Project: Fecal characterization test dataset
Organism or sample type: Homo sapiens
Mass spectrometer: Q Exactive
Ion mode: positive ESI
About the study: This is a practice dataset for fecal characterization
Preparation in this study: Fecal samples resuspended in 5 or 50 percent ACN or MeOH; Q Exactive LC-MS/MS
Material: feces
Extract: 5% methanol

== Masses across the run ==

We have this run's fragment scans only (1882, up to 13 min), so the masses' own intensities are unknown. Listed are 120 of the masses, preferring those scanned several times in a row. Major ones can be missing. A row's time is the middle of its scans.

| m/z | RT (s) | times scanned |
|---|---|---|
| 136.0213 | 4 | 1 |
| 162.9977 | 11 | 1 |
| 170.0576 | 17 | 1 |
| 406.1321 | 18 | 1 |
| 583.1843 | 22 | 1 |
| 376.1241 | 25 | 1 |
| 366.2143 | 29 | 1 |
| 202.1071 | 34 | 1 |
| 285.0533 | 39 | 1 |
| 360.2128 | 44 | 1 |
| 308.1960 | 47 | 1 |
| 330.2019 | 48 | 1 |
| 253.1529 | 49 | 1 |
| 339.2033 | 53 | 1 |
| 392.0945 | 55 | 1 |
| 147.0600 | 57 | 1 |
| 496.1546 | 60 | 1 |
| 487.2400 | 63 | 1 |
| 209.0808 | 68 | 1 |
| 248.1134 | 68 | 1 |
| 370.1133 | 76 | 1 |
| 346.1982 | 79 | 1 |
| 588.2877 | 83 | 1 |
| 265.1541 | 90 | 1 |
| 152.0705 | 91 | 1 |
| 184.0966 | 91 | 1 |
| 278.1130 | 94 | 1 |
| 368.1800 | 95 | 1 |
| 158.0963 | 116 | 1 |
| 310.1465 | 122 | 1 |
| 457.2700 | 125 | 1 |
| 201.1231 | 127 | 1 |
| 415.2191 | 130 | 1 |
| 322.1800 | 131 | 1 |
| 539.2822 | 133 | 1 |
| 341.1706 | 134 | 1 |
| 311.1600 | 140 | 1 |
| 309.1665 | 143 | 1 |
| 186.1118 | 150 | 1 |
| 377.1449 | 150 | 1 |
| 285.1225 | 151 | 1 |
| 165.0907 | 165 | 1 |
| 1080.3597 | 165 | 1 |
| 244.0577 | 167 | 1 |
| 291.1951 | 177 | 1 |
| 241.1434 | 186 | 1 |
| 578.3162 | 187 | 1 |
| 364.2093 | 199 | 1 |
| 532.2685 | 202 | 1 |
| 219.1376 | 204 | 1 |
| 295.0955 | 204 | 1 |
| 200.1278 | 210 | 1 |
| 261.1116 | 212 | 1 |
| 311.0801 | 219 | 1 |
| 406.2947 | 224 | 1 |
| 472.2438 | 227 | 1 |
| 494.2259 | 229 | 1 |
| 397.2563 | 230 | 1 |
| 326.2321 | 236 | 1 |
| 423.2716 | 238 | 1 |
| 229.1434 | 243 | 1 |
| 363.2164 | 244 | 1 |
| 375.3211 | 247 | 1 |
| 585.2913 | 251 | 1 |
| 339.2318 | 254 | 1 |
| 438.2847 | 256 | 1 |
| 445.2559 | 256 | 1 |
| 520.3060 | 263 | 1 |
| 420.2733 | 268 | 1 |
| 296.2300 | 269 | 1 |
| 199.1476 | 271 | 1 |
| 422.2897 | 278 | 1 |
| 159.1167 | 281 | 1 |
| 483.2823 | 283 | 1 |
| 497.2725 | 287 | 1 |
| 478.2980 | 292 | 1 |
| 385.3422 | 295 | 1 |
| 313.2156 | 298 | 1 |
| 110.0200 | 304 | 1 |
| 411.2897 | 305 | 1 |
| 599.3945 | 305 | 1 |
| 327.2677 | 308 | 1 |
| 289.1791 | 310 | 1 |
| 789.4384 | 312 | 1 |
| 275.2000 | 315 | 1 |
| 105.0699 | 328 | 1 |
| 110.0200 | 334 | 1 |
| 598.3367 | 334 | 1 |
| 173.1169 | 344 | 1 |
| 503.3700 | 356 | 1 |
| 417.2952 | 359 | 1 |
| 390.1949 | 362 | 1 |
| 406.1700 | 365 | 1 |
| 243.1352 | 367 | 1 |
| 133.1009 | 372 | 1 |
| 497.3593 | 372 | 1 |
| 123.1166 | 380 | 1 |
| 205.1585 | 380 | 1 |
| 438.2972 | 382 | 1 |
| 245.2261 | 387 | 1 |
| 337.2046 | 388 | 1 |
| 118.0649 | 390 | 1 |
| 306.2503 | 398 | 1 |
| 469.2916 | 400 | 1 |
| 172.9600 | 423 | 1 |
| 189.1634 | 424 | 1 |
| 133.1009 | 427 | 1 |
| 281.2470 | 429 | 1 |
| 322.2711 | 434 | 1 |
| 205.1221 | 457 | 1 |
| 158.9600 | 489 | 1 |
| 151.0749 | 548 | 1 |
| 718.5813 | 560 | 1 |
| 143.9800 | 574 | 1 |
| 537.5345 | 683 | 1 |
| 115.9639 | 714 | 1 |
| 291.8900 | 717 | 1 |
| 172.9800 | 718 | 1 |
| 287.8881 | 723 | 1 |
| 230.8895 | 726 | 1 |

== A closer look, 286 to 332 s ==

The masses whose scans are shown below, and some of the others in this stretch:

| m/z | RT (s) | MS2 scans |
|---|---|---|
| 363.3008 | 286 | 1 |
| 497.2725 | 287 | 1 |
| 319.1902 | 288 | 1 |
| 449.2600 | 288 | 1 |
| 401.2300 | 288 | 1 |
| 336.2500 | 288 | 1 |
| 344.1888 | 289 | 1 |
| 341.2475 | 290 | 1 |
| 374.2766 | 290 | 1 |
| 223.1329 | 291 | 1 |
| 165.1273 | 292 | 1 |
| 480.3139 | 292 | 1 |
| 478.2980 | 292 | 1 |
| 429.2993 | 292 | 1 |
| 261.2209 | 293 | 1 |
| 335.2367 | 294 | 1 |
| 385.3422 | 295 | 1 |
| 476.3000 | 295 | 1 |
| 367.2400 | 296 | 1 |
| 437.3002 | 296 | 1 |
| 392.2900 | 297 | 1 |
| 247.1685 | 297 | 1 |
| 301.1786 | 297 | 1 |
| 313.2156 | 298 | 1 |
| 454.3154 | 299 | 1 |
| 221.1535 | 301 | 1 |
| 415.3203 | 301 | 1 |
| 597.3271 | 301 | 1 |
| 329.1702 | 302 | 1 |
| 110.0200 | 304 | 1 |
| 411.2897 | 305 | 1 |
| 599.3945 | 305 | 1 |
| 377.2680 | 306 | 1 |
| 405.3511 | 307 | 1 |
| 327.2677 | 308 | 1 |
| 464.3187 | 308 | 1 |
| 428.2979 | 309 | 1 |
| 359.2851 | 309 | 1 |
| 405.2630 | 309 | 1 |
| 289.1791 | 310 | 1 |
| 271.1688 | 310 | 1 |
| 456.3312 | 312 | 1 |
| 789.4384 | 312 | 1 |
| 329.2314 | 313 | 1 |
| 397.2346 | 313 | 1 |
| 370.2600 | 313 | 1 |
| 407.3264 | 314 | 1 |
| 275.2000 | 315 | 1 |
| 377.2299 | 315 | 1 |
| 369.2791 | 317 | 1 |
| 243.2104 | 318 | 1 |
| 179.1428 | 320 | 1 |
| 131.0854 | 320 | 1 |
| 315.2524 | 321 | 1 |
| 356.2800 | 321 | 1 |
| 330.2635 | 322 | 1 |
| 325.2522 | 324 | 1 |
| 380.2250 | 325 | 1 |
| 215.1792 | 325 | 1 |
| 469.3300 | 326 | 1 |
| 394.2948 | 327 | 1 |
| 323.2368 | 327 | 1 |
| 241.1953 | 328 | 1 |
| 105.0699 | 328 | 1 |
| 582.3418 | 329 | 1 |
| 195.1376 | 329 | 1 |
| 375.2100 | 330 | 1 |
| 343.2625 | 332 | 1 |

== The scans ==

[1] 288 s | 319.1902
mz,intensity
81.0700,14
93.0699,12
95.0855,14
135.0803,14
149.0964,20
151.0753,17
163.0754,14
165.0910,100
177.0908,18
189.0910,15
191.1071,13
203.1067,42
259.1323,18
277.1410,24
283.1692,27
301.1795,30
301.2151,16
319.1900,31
Ion formula C19H27O4+; adduct and structure open.
Peaks: m/z 319.1900 C19H27O4+ (precursor) | m/z 301.1795 C19H25O3+ loss of H2O | m/z 283.1692 C19H23O2+ loss of 2 H2O | m/z 259.1323 C16H19O3+ loss of C3H8O | m/z 203.1067 C13H15O2+ loss of C6H12O2 | m/z 191.1071 C12H15O2+ loss of C7H12O2 | m/z 189.0910 C12H13O2+ loss of C7H14O2 | m/z 177.0908 C11H13O2+ loss of C8H14O2 | m/z 165.0910 C10H13O2+ loss of C9H14O2 | m/z 163.0754 C10H11O2+ loss of C9H16O2 | m/z 151.0753 C9H11O2+ loss of C10H16O2 | m/z 149.0964 C10H13O+ loss of C9H14O3 | m/z 135.0803 C9H11O+ loss of C10H16O3 | m/z 95.0855 C7H11+ | m/z 93.0699 C7H9+ | m/z 81.0700 C6H9+

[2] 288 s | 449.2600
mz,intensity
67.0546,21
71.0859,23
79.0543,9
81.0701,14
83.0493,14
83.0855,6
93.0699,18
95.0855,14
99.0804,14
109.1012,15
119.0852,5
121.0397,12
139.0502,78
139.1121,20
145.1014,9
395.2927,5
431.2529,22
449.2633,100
Tentative formulas, best first: C22H38N2NaO6+, score 0.16. Small ions: 145.1014 C11H13+, 139.1121 C9H15O+, 139.0502 C6H7N2O2+, 119.0852 C9H11+, 109.1012 C8H13+, 99.0804 C6H11O+, 95.0855 C7H11+, 93.0699 C7H9+, 83.0855 C6H11+, 83.0493 C5H7O+, 81.0701 C6H9+, 79.0543 C6H7+, 71.0859 C5H11+, 67.0546 C5H7+.

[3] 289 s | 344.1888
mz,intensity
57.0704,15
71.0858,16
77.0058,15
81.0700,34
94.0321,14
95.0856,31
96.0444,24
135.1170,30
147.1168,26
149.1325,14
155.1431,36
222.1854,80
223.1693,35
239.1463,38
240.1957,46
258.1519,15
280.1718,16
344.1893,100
C17H30NO4S+; most likely C17H29NO4S as [M+H]+. No structure assigned. Class: Carboxylic acids and derivatives.
Peaks: m/z 344.1893 C17H30NO4S+ (precursor) | m/z 280.1718 C16H26NOS+ loss of CH2O2 + H2O | m/z 258.1519 C13H24NO2S+ loss of C4H6O2 | m/z 240.1957 C14H26NO2+ loss of C3H4O2S | m/z 239.1463 C14H23OS+ loss of C3H7NO3 | m/z 223.1693 C14H23O2+ loss of C3H7NO2S | m/z 222.1854 C14H24NO+ loss of C3H6O3S | m/z 155.1431 C10H19O+ loss of C7H11NO3S | m/z 149.1325 C11H17+ loss of C6H13NO4S | m/z 147.1168 C11H15+ loss of C6H15NO4S | m/z 135.1170 C10H15+ | m/z 96.0444 C5H6NO+ | m/z 95.0856 C7H11+ | m/z 94.0321 C2H8NOS+ | m/z 81.0700 C6H9+ | m/z 77.0058 C2H5OS+ | m/z 71.0858 C5H11+ | m/z 57.0704 C4H9+

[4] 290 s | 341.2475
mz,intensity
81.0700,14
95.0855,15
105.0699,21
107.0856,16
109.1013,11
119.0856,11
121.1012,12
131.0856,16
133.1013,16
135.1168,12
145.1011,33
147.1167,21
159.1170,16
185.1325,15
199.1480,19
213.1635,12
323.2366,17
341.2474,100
Ion formula C23H33O2+; adduct and structure open. Class: Steroids and steroid derivatives.
Peaks: m/z 341.2474 C23H33O2+ (precursor) | m/z 323.2366 C23H31O+ loss of H2O | m/z 213.1635 C16H21+ loss of C7H12O2 | m/z 199.1480 C15H19+ loss of C8H14O2 | m/z 185.1325 C14H17+ loss of C9H16O2 | m/z 159.1170 C12H15+ loss of C11H18O2 | m/z 147.1167 C11H15+ loss of C12H18O2 | m/z 145.1011 C11H13+ loss of C12H20O2 | m/z 135.1168 C10H15+ | m/z 133.1013 C10H13+ | m/z 131.0856 C10H11+ | m/z 121.1012 C9H13+ | m/z 119.0856 C9H11+ | m/z 109.1013 C8H13+ | m/z 107.0856 C8H11+ | m/z 105.0699 C8H9+ | m/z 95.0855 C7H11+ | m/z 81.0700 C6H9+

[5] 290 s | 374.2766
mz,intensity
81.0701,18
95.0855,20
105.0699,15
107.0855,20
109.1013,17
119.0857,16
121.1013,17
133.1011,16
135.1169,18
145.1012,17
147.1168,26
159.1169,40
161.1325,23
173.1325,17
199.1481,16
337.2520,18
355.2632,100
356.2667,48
Small ions: 173.1325 C13H17+, 161.1325 C12H17+, 159.1169 C12H15+, 147.1168 C11H15+, 145.1012 C11H13+, 135.1169 C10H15+, 133.1011 C10H13+, 121.1013 C9H13+, 119.0857 C9H11+, 109.1013 C8H13+, 107.0855 C8H11+, 105.0699 C8H9+, 95.0855 C7H11+, 81.0701 C6H9+.

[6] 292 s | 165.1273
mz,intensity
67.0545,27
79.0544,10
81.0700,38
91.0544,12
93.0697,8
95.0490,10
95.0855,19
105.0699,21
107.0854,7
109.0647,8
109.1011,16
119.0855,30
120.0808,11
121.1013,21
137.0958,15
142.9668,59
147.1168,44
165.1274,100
Neutral losses: H2O to 147.1168, C2H4 to 137.0958, C2H6O to 119.0855, C4H8 to 109.0647. Small ions: 147.1168 C11H15+, 137.0958 C9H13O+, 121.1013 C9H13+, 120.0808 C8H10N+, 119.0855 C9H11+, 109.1011 C8H13+, 109.0647 C7H9O+, 107.0854 C8H11+, 105.0699 C8H9+, 95.0855 C7H11+, 95.0490 C6H7O+, 93.0697 C7H9+, 91.0544 C7H7+, 81.0700 C6H9+, 79.0544 C6H7+, 67.0545 C5H7+. Often a marker: 120.0808 (phenylalanine immonium), 91.0544 (benzyl or tropylium); isomers are possible.

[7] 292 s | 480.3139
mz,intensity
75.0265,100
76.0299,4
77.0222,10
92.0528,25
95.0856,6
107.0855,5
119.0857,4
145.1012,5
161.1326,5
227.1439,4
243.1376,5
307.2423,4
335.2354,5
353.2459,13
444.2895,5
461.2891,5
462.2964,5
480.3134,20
C27H46NO4S+; most likely C27H45NO4S as [M+H]+. No structure assigned. Class: Steroids and steroid derivatives.
Peaks: m/z 480.3134 C27H46NO4S+ (precursor) | m/z 243.1376 C16H19O2+ | m/z 161.1326 C12H17+ | m/z 145.1012 C11H13+ | m/z 107.0855 C8H11+ | m/z 95.0856 C7H11+ | m/z 92.0528 C3H10NS+ | m/z 75.0265 C3H7S+
Chance of each structure for C27H45NO4S [M+H]+: CSCCNC(=O)CCC(C)C1CCC2C3C(O)CC4CC(O)CCC4(C)C3CC(=O)C12C (in silico) 0.14 | CSCCNC1CCC2(C)C(C1)CC(O)C1C2CC(=O)C2(C)C(C(C)CCC(=O)O)CCC12 (in silico) 0.03 | not listed 0.83

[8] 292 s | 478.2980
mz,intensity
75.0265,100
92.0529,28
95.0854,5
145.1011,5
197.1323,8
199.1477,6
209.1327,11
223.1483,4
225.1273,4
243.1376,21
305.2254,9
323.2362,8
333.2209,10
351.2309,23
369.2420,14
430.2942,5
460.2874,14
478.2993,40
C27H44NO4S+; most likely C27H43NO4S as [M+H]+. No structure assigned. Class: Steroids and steroid derivatives.
Peaks: m/z 478.2993 C27H44NO4S+ (precursor) | m/z 460.2874 C27H42NO3S+ loss of H2O | m/z 430.2942 C26H40NO4+ loss of CH4S | m/z 369.2420 C24H33O3+ | m/z 351.2309 C24H31O2+ | m/z 333.2209 C24H29O+ | m/z 323.2362 C23H31O+ | m/z 243.1376 C16H19O2+ | m/z 225.1273 C16H17O+ | m/z 223.1483 C17H19+ | m/z 209.1327 C16H17+ | m/z 199.1477 C15H19+ | m/z 197.1323 C15H17+ | m/z 145.1011 C11H13+ | m/z 95.0854 C7H11+ | m/z 92.0529 C3H10NS+ | m/z 75.0265 C3H7S+
Chance of each structure for C27H43NO4S [M+H]+: CSCCNC(=O)CCC(C)C1CCC2C3C(=O)CC4CC(O)CCC4(C)C3CC(=O)C12C (in silico) 0.14 | not listed 0.86

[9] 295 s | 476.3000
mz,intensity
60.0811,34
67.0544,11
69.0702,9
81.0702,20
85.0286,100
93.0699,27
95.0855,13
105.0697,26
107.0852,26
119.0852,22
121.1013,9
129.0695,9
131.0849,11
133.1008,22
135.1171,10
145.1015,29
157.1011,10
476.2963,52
Tentative formulas, best first: C27H42NO6+, score 0.89. Under C27H42NO6+: assigned product ions: 157.1011 C12H13+, 145.1015 C11H13+, 135.1171 C10H15+, 133.1008 C10H13+, 131.0849 C10H11+, 129.0695 C10H9+, 121.1013 C9H13+, 119.0852 C9H11+, 107.0852 C8H11+, 105.0697 C8H9+, 95.0855 C7H11+, 93.0699 C7H9+, 85.0286 C4H5O2+, 81.0702 C6H9+, 69.0702 C5H9+, 67.0544 C5H7+, 60.0811 C3H10N+.

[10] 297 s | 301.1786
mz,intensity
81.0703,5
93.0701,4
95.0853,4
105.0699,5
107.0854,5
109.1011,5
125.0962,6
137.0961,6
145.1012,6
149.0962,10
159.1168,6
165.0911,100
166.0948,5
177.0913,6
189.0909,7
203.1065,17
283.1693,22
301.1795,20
Ion formula C19H25O3+; adduct and structure open.
Peaks: m/z 301.1795 C19H25O3+ (precursor) | m/z 283.1693 C19H23O2+ loss of H2O | m/z 203.1065 C13H15O2+ loss of C6H10O | m/z 189.0909 C12H13O2+ loss of C7H12O | m/z 177.0913 C11H13O2+ loss of C8H12O | m/z 165.0911 C10H13O2+ loss of C9H12O | m/z 159.1168 C12H15+ loss of C7H10O3 | m/z 149.0962 C10H13O+ loss of C9H12O2 | m/z 145.1012 C11H13+ loss of C8H12O3 | m/z 137.0961 C9H13O+ loss of C10H12O2 | m/z 125.0962 C8H13O+ loss of C11H12O2 | m/z 109.1011 C8H13+ loss of C11H12O3 | m/z 107.0854 C8H11+ loss of C11H14O3 | m/z 105.0699 C8H9+ loss of C11H16O3 | m/z 93.0701 C7H9+ | m/z 81.0703 C6H9+

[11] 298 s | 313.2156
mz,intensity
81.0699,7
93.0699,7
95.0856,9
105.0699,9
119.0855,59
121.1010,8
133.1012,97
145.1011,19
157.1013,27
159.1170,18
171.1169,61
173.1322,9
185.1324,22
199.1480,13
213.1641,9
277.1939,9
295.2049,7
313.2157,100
Ion formula probably C21H29O2+.
Peaks: m/z 313.2157 C21H29O2+ (precursor) | m/z 295.2049 C21H27O+ loss of H2O | m/z 213.1641 C16H21+ loss of C5H8O2 | m/z 199.1480 C15H19+ loss of C6H10O2 | m/z 185.1324 C14H17+ loss of C7H12O2 | m/z 173.1322 C13H17+ loss of C8H12O2 | m/z 171.1169 C13H15+ loss of C8H14O2 | m/z 159.1170 C12H15+ loss of C9H14O2 | m/z 157.1013 C12H13+ loss of C9H16O2 | m/z 145.1011 C11H13+ loss of C10H16O2 | m/z 133.1012 C10H13+ loss of C11H16O2 | m/z 121.1010 C9H13+ loss of C12H16O2 | m/z 119.0855 C9H11+ loss of C12H18O2 | m/z 105.0699 C8H9+ | m/z 95.0856 C7H11+ | m/z 93.0699 C7H9+ | m/z 81.0699 C6H9+

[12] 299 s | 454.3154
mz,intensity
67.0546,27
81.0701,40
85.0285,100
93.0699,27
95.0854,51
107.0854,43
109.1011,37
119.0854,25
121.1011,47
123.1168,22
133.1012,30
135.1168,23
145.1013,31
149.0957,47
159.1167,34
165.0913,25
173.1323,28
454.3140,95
Level 3: CAR 18:3;O2 | C25H43NO6 | [M+H]+. The places of the oxygens and of any double bond are not determined.
Peaks: m/z 454.3140 C25H44NO6+ (precursor) | m/z 173.1323 C13H17+ | m/z 165.0913 C10H13O2+ | m/z 159.1167 C12H15+ | m/z 149.0957 C10H13O+ | m/z 145.1013 C11H13+ | m/z 135.1168 C10H15+ | m/z 133.1012 C10H13+ | m/z 123.1168 C9H15+ | m/z 121.1011 C9H13+ | m/z 119.0854 C9H11+ | m/z 109.1011 C8H13+ | m/z 107.0854 C8H11+ | m/z 95.0854 C7H11+ | m/z 93.0699 C7H9+ | m/z 85.0285 C4H5O2+ | m/z 81.0701 C6H9+ | m/z 67.0546 C5H7+

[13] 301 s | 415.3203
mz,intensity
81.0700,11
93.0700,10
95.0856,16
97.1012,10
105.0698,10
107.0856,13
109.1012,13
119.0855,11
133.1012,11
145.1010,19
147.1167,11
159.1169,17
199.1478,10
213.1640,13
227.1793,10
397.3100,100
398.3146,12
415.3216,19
C27H46O5, seen as [M+H-2H2O]+. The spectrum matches trihydroxycholestanoic acid, CC(CCCC(C)C1CCC2C3C(O)CC4CC(O)CCC4(C)C3CC(O)C12C)C(=O)O (MSI level 2). (Steroids and steroid derivatives).
Peaks: m/z 415.3216 C27H43O3+ (precursor) | m/z 397.3100 C27H41O2+ loss of H2O | m/z 227.1793 C17H23+ loss of C10H20O3 | m/z 213.1640 C16H21+ | m/z 199.1478 C15H19+ | m/z 159.1169 C12H15+ | m/z 147.1167 C11H15+ | m/z 145.1010 C11H13+ | m/z 133.1012 C10H13+ | m/z 119.0855 C9H11+ | m/z 109.1012 C8H13+ | m/z 107.0856 C8H11+ | m/z 105.0698 C8H9+ | m/z 95.0856 C7H11+

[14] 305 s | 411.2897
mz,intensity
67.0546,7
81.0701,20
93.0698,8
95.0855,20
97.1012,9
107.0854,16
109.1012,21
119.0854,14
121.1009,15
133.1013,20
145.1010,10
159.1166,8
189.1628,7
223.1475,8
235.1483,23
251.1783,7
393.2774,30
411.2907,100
Ion formula probably C27H39O3+. A better scan would help confirm this.
Peaks: m/z 411.2907 C27H39O3+ (precursor) | m/z 393.2774 C27H37O2+ loss of H2O | m/z 235.1483 C18H19+ loss of C9H20O3 | m/z 223.1475 C17H19+ loss of C10H20O3 | m/z 189.1628 C14H21+ | m/z 159.1166 C12H15+ | m/z 145.1010 C11H13+ | m/z 133.1013 C10H13+ | m/z 121.1009 C9H13+ | m/z 119.0854 C9H11+ | m/z 109.1012 C8H13+ | m/z 107.0854 C8H11+ | m/z 97.1012 C7H13+ | m/z 95.0855 C7H11+ | m/z 93.0698 C7H9+ | m/z 81.0701 C6H9+ | m/z 67.0546 C5H7+

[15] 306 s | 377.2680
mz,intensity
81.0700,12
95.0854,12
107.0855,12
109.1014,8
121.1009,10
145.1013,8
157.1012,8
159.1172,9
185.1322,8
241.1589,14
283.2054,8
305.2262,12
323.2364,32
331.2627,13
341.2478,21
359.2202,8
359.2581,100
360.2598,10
Ion formula C23H37O4+; adduct and structure open.
Peaks: m/z 359.2581 C23H35O3+ loss of H2O | m/z 341.2478 C23H33O2+ loss of 2 H2O | m/z 331.2627 C22H35O2+ loss of CH2O2 | m/z 323.2364 C23H31O+ loss of 3 H2O | m/z 305.2262 C23H29+ | m/z 283.2054 C20H27O+ | m/z 185.1322 C14H17+ loss of C9H20O4 | m/z 159.1172 C12H15+ | m/z 157.1012 C12H13+ | m/z 145.1013 C11H13+ | m/z 121.1009 C9H13+ | m/z 109.1014 C8H13+ | m/z 107.0855 C8H11+ | m/z 95.0854 C7H11+ | m/z 81.0700 C6H9+

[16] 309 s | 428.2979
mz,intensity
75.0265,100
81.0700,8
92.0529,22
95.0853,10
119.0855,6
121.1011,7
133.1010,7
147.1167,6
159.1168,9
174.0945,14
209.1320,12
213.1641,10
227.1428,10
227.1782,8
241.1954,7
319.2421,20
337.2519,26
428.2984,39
Ion formula probably C27H42NOS+.
Peaks: m/z 428.2984 C27H42NOS+ (precursor) | m/z 337.2519 C24H33O+ loss of C3H9NS | m/z 319.2421 C24H31+ | m/z 241.1954 C18H25+ loss of C9H17NOS | m/z 227.1428 C16H19O+ | m/z 213.1641 C16H21+ | m/z 209.1320 C16H17+ | m/z 174.0945 C8H16NOS+ | m/z 159.1168 C12H15+ | m/z 147.1167 C11H15+ | m/z 133.1010 C10H13+ | m/z 121.1011 C9H13+ | m/z 119.0855 C9H11+ | m/z 95.0853 C7H11+ | m/z 92.0529 C3H10NS+ | m/z 81.0700 C6H9+ | m/z 75.0265 C3H7S+

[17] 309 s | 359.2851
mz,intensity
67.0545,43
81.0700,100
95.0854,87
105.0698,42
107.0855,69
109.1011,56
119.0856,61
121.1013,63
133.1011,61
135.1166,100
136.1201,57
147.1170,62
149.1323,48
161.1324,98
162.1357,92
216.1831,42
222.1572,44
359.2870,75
Small ions: 149.1323 C11H17+, 147.1170 C11H15+, 135.1166 C10H15+, 133.1011 C10H13+, 121.1013 C9H13+, 119.0856 C9H11+, 109.1011 C8H13+, 107.0855 C8H11+, 105.0698 C8H9+, 95.0854 C7H11+, 81.0700 C6H9+, 67.0545 C5H7+.

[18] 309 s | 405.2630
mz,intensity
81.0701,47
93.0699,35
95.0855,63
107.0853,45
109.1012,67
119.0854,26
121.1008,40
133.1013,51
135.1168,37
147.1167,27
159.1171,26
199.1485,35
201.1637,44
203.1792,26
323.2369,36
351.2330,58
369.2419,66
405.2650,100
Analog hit: Telocinobufagin | CC12CCC(O)CC1(O)CCC1C2CCC2(C)C(c3ccc(=O)oc3)CCC12O | [M+H]+ | delta +2.0157 | +H2. Ion C24H37O5+, neutral C24H36O5. The scaffold is a hypothesis.
Peaks: m/z 405.2650 C24H37O5+ (precursor) | m/z 369.2419 C24H33O3+ loss of 2 H2O | m/z 351.2330 C24H31O2+ loss of 3 H2O | m/z 323.2369 C23H31O+ | m/z 203.1792 C15H23+ | m/z 201.1637 C15H21+ | m/z 199.1485 C15H19+ | m/z 159.1171 C12H15+ | m/z 147.1167 C11H15+ | m/z 135.1168 C10H15+ | m/z 133.1013 C10H13+ | m/z 121.1008 C9H13+ | m/z 119.0854 C9H11+ | m/z 109.1012 C8H13+ | m/z 107.0853 C8H11+ | m/z 95.0855 C7H11+ | m/z 93.0699 C7H9+ | m/z 81.0701 C6H9+

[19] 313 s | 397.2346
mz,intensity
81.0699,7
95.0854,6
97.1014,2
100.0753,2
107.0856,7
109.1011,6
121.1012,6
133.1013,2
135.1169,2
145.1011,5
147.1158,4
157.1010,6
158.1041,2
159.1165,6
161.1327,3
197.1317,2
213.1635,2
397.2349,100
C23H34NaO4+; most likely C23H34O4 as [M+Na]+. No structure assigned. Class: Steroids and steroid derivatives.
Peaks: m/z 397.2349 C23H34NaO4+ (precursor) | m/z 213.1635 C16H21+ loss of C7H13NaO4 | m/z 197.1317 C15H17+ | m/z 161.1327 C12H17+ | m/z 159.1165 C12H15+ | m/z 157.1010 C12H13+ | m/z 145.1011 C11H13+ | m/z 135.1169 C10H15+ | m/z 133.1013 C10H13+ | m/z 121.1012 C9H13+ | m/z 109.1011 C8H13+ | m/z 107.0856 C8H11+ | m/z 97.1014 C7H13+ | m/z 95.0854 C7H11+ | m/z 81.0699 C6H9+
Chance of each structure for C23H34O4 [M+Na]+: Androstenediol diacetate, CC(=O)OC1CCC2(C)C(=CCC3C2CCC2(C)C(OC(C)=O)CCC32)C1 0.22 | CC(=O)OC1CCC2C3CC(OC(C)=O)C45CC4CCC5(C)C3CCC12C 0.04 | 21-acetoxypregnenolone, CC(=O)OCC(=O)C1CCC2C3CC=C4CC(O)CCC4(C)C3CCC12C 0.03 | not listed 0.71

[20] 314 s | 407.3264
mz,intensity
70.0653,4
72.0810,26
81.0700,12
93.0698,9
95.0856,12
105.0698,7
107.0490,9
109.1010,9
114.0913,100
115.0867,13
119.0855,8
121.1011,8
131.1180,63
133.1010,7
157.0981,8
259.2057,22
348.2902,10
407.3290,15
C24H43N2O3+; most likely C24H42N2O3 as [M+H]+. No structure assigned.
Peaks: m/z 407.3290 C24H43N2O3+ (precursor) | m/z 348.2902 C22H38NO2+ loss of C2H5NO | m/z 259.2057 C18H27O+ loss of C6H16N2O2 | m/z 157.0981 C7H13N2O2+ | m/z 133.1010 C10H13+ | m/z 131.1180 C6H15N2O+ | m/z 121.1011 C9H13+ | m/z 119.0855 C9H11+ | m/z 115.0867 C5H11N2O+ | m/z 114.0913 C6H12NO+ | m/z 109.1010 C8H13+ | m/z 107.0490 C7H7O+ | m/z 105.0698 C8H9+ | m/z 95.0856 C7H11+ | m/z 93.0698 C7H9+ | m/z 81.0700 C6H9+ | m/z 72.0810 C4H10N+ | m/z 70.0653 C4H8N+

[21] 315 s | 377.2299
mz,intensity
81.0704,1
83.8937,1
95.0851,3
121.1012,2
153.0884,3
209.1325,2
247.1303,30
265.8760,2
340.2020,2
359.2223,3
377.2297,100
C20H34NaO5+; most likely C20H34O5 as [M+Na]+. No structure assigned.
Peaks: m/z 377.2297 C20H34NaO5+ (precursor) | m/z 247.1303 C13H20NaO3+ loss of C7H14O2 | m/z 153.0884 C7H14NaO2+ | m/z 121.1012 C9H13+ | m/z 95.0851 C7H11+ | m/z 81.0704 C6H9+

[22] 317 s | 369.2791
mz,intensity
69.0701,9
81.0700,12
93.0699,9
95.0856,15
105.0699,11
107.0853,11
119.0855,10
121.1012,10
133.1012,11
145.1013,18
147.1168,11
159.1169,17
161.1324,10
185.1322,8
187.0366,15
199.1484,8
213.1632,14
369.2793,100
Ion formula probably C25H37O2+.
Peaks: m/z 369.2793 C25H37O2+ (precursor) | m/z 213.1632 C16H21+ loss of C9H16O2 | m/z 199.1484 C15H19+ loss of C10H18O2 | m/z 185.1322 C14H17+ loss of C11H20O2 | m/z 161.1324 C12H17+ | m/z 159.1169 C12H15+ | m/z 147.1168 C11H15+ | m/z 145.1013 C11H13+ | m/z 133.1012 C10H13+ | m/z 121.1012 C9H13+ | m/z 119.0855 C9H11+ | m/z 107.0853 C8H11+ | m/z 105.0699 C8H9+ | m/z 95.0856 C7H11+ | m/z 93.0699 C7H9+ | m/z 81.0700 C6H9+ | m/z 69.0701 C5H9+

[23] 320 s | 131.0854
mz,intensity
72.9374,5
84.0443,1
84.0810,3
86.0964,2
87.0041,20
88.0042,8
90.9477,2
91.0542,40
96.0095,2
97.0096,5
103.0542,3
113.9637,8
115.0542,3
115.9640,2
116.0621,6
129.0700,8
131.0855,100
Ion formula probably C10H11+.

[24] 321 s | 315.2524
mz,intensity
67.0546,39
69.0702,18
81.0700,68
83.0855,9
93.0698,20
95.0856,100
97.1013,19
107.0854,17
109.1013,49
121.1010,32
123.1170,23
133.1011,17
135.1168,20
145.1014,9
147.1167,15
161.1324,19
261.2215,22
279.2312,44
C18H35O4+; most likely C18H34O4 as [M+H]+. No structure assigned.
Peaks: m/z 279.2312 C18H31O2+ loss of 2 H2O | m/z 261.2215 C18H29O+ loss of 3 H2O | m/z 161.1324 C12H17+ | m/z 147.1167 C11H15+ | m/z 145.1014 C11H13+ | m/z 135.1168 C10H15+ | m/z 133.1011 C10H13+ | m/z 123.1170 C9H15+ loss of C9H20O4 | m/z 121.1010 C9H13+ | m/z 109.1013 C8H13+ | m/z 107.0854 C8H11+ | m/z 97.1013 C7H13+ | m/z 95.0856 C7H11+ | m/z 93.0698 C7H9+ | m/z 83.0855 C6H11+ | m/z 81.0700 C6H9+ | m/z 69.0702 C5H9+ | m/z 67.0546 C5H7+
Chance of each structure for C18H34O4 [M+H]+: 18-hydroxy-(9,10)-epoxy-octadecanoate, O=C(O)CCCCCCCC1OC1CCCCCCCCO 0.10 | not listed 0.90

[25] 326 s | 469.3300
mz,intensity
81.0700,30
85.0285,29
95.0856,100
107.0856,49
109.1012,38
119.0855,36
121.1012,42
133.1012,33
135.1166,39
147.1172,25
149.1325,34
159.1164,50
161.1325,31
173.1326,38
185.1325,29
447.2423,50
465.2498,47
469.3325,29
Ion formula C30H45O4+; adduct and structure open. Class: Prenol lipids.
Peaks: m/z 469.3325 C30H45O4+ (precursor) | m/z 185.1325 C14H17+ | m/z 173.1326 C13H17+ | m/z 161.1325 C12H17+ | m/z 159.1164 C12H15+ | m/z 149.1325 C11H17+ | m/z 147.1172 C11H15+ | m/z 135.1166 C10H15+ | m/z 133.1012 C10H13+ | m/z 121.1012 C9H13+ | m/z 119.0855 C9H11+ | m/z 109.1012 C8H13+ | m/z 107.0856 C8H11+ | m/z 95.0856 C7H11+ | m/z 85.0285 C4H5O2+ | m/z 81.0700 C6H9+

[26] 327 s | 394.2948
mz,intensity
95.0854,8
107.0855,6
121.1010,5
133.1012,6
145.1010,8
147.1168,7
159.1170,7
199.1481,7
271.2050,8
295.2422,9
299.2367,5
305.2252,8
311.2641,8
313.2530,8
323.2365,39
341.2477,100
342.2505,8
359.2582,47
Level 3: related to the [M+NH4]+ ion of ChenoDeoxyCholic acid, CC(CCC(=O)O)C1CCC2C3C(O)CC4CC(O)CCC4(C)C3CCC12C, with -CH4 (-16.0313 Da). Ion C23H40NO4+, neutral C23H36O4. The scaffold is a hypothesis.
Peaks: m/z 359.2582 C23H35O3+ loss of H2O + NH3 | m/z 341.2477 C23H33O2+ loss of 2 H2O + NH3 | m/z 323.2365 C23H31O+ | m/z 305.2252 C23H29+ | m/z 199.1481 C15H19+ | m/z 159.1170 C12H15+ | m/z 147.1168 C11H15+ | m/z 145.1010 C11H13+ | m/z 133.1012 C10H13+ | m/z 121.1010 C9H13+ | m/z 107.0855 C8H11+ | m/z 95.0854 C7H11+

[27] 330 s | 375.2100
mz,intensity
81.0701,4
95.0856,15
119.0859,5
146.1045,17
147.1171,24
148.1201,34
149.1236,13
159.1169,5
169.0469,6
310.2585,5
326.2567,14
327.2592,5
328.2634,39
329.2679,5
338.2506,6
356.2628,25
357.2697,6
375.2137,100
Small ions: 159.1169 C12H15+, 147.1171 C11H15+, 119.0859 C9H11+, 95.0856 C7H11+, 81.0701 C6H9+.

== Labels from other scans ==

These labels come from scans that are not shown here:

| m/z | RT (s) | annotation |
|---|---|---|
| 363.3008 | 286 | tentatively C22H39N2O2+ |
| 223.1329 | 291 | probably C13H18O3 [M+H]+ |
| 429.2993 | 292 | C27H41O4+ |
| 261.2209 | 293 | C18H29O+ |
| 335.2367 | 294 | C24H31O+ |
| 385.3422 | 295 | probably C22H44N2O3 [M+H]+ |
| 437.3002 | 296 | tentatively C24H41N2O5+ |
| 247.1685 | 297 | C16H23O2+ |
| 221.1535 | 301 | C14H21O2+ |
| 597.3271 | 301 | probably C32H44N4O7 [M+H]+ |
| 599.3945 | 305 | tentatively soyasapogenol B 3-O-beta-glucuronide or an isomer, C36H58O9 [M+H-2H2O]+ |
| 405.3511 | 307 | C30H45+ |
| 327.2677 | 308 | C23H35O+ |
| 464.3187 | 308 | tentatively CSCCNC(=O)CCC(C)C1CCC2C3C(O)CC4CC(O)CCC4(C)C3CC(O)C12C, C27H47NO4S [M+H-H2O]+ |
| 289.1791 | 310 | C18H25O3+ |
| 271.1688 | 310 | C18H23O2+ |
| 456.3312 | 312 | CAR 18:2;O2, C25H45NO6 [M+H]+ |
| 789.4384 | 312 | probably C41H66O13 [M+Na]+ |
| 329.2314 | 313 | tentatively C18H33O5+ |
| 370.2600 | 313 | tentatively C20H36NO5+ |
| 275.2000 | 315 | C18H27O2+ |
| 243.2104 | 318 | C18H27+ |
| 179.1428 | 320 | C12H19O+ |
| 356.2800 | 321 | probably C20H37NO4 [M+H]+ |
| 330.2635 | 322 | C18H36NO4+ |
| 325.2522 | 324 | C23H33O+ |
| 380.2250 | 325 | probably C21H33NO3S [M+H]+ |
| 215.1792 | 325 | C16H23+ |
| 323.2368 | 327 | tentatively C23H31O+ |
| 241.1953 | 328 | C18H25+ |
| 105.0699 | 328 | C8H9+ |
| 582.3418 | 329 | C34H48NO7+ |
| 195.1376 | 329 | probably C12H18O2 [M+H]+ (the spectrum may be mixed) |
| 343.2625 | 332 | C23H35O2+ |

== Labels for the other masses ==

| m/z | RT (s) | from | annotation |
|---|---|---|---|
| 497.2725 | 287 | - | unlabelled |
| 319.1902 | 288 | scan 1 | C19H27O4+ |
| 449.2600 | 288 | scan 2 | unlabelled |
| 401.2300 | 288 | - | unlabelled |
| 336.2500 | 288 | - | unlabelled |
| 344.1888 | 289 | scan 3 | probably C17H29NO4S [M+H]+ |
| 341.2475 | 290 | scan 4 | C23H33O2+ |
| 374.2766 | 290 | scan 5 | unlabelled |
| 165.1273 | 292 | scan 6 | unlabelled |
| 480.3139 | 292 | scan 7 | probably C27H45NO4S [M+H]+ |
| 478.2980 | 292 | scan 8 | probably C27H43NO4S [M+H]+ |
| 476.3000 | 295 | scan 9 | unlabelled |
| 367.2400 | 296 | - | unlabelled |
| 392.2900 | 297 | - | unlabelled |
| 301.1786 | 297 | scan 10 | C19H25O3+ |
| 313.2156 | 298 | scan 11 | tentatively C21H29O2+ |
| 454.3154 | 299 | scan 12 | CAR 18:3;O2, C25H43NO6 [M+H]+ |
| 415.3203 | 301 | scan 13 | putatively trihydroxycholestanoic acid, C27H46O5 [M+H-2H2O]+ |
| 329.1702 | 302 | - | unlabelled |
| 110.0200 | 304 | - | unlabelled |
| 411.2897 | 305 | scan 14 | tentatively C27H39O3+ |
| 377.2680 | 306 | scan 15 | C23H37O4+ |
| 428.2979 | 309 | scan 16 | tentatively C27H42NOS+ |
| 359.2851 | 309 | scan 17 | unlabelled |
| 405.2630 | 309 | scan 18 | probably C24H36O5 [M+H]+ |
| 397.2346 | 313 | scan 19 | probably C23H34O4 [M+Na]+ |
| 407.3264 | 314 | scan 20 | probably C24H42N2O3 [M+H]+ |
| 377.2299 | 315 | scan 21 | probably C20H34O5 [M+Na]+ |
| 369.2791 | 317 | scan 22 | tentatively C25H37O2+ |
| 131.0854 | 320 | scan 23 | tentatively C10H11+ |
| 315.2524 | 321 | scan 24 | probably C18H34O4 [M+H]+ |
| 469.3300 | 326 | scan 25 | C30H45O4+ |
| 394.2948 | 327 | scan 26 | probably C23H36O4 [M+NH4]+ |
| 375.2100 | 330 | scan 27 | unlabelled |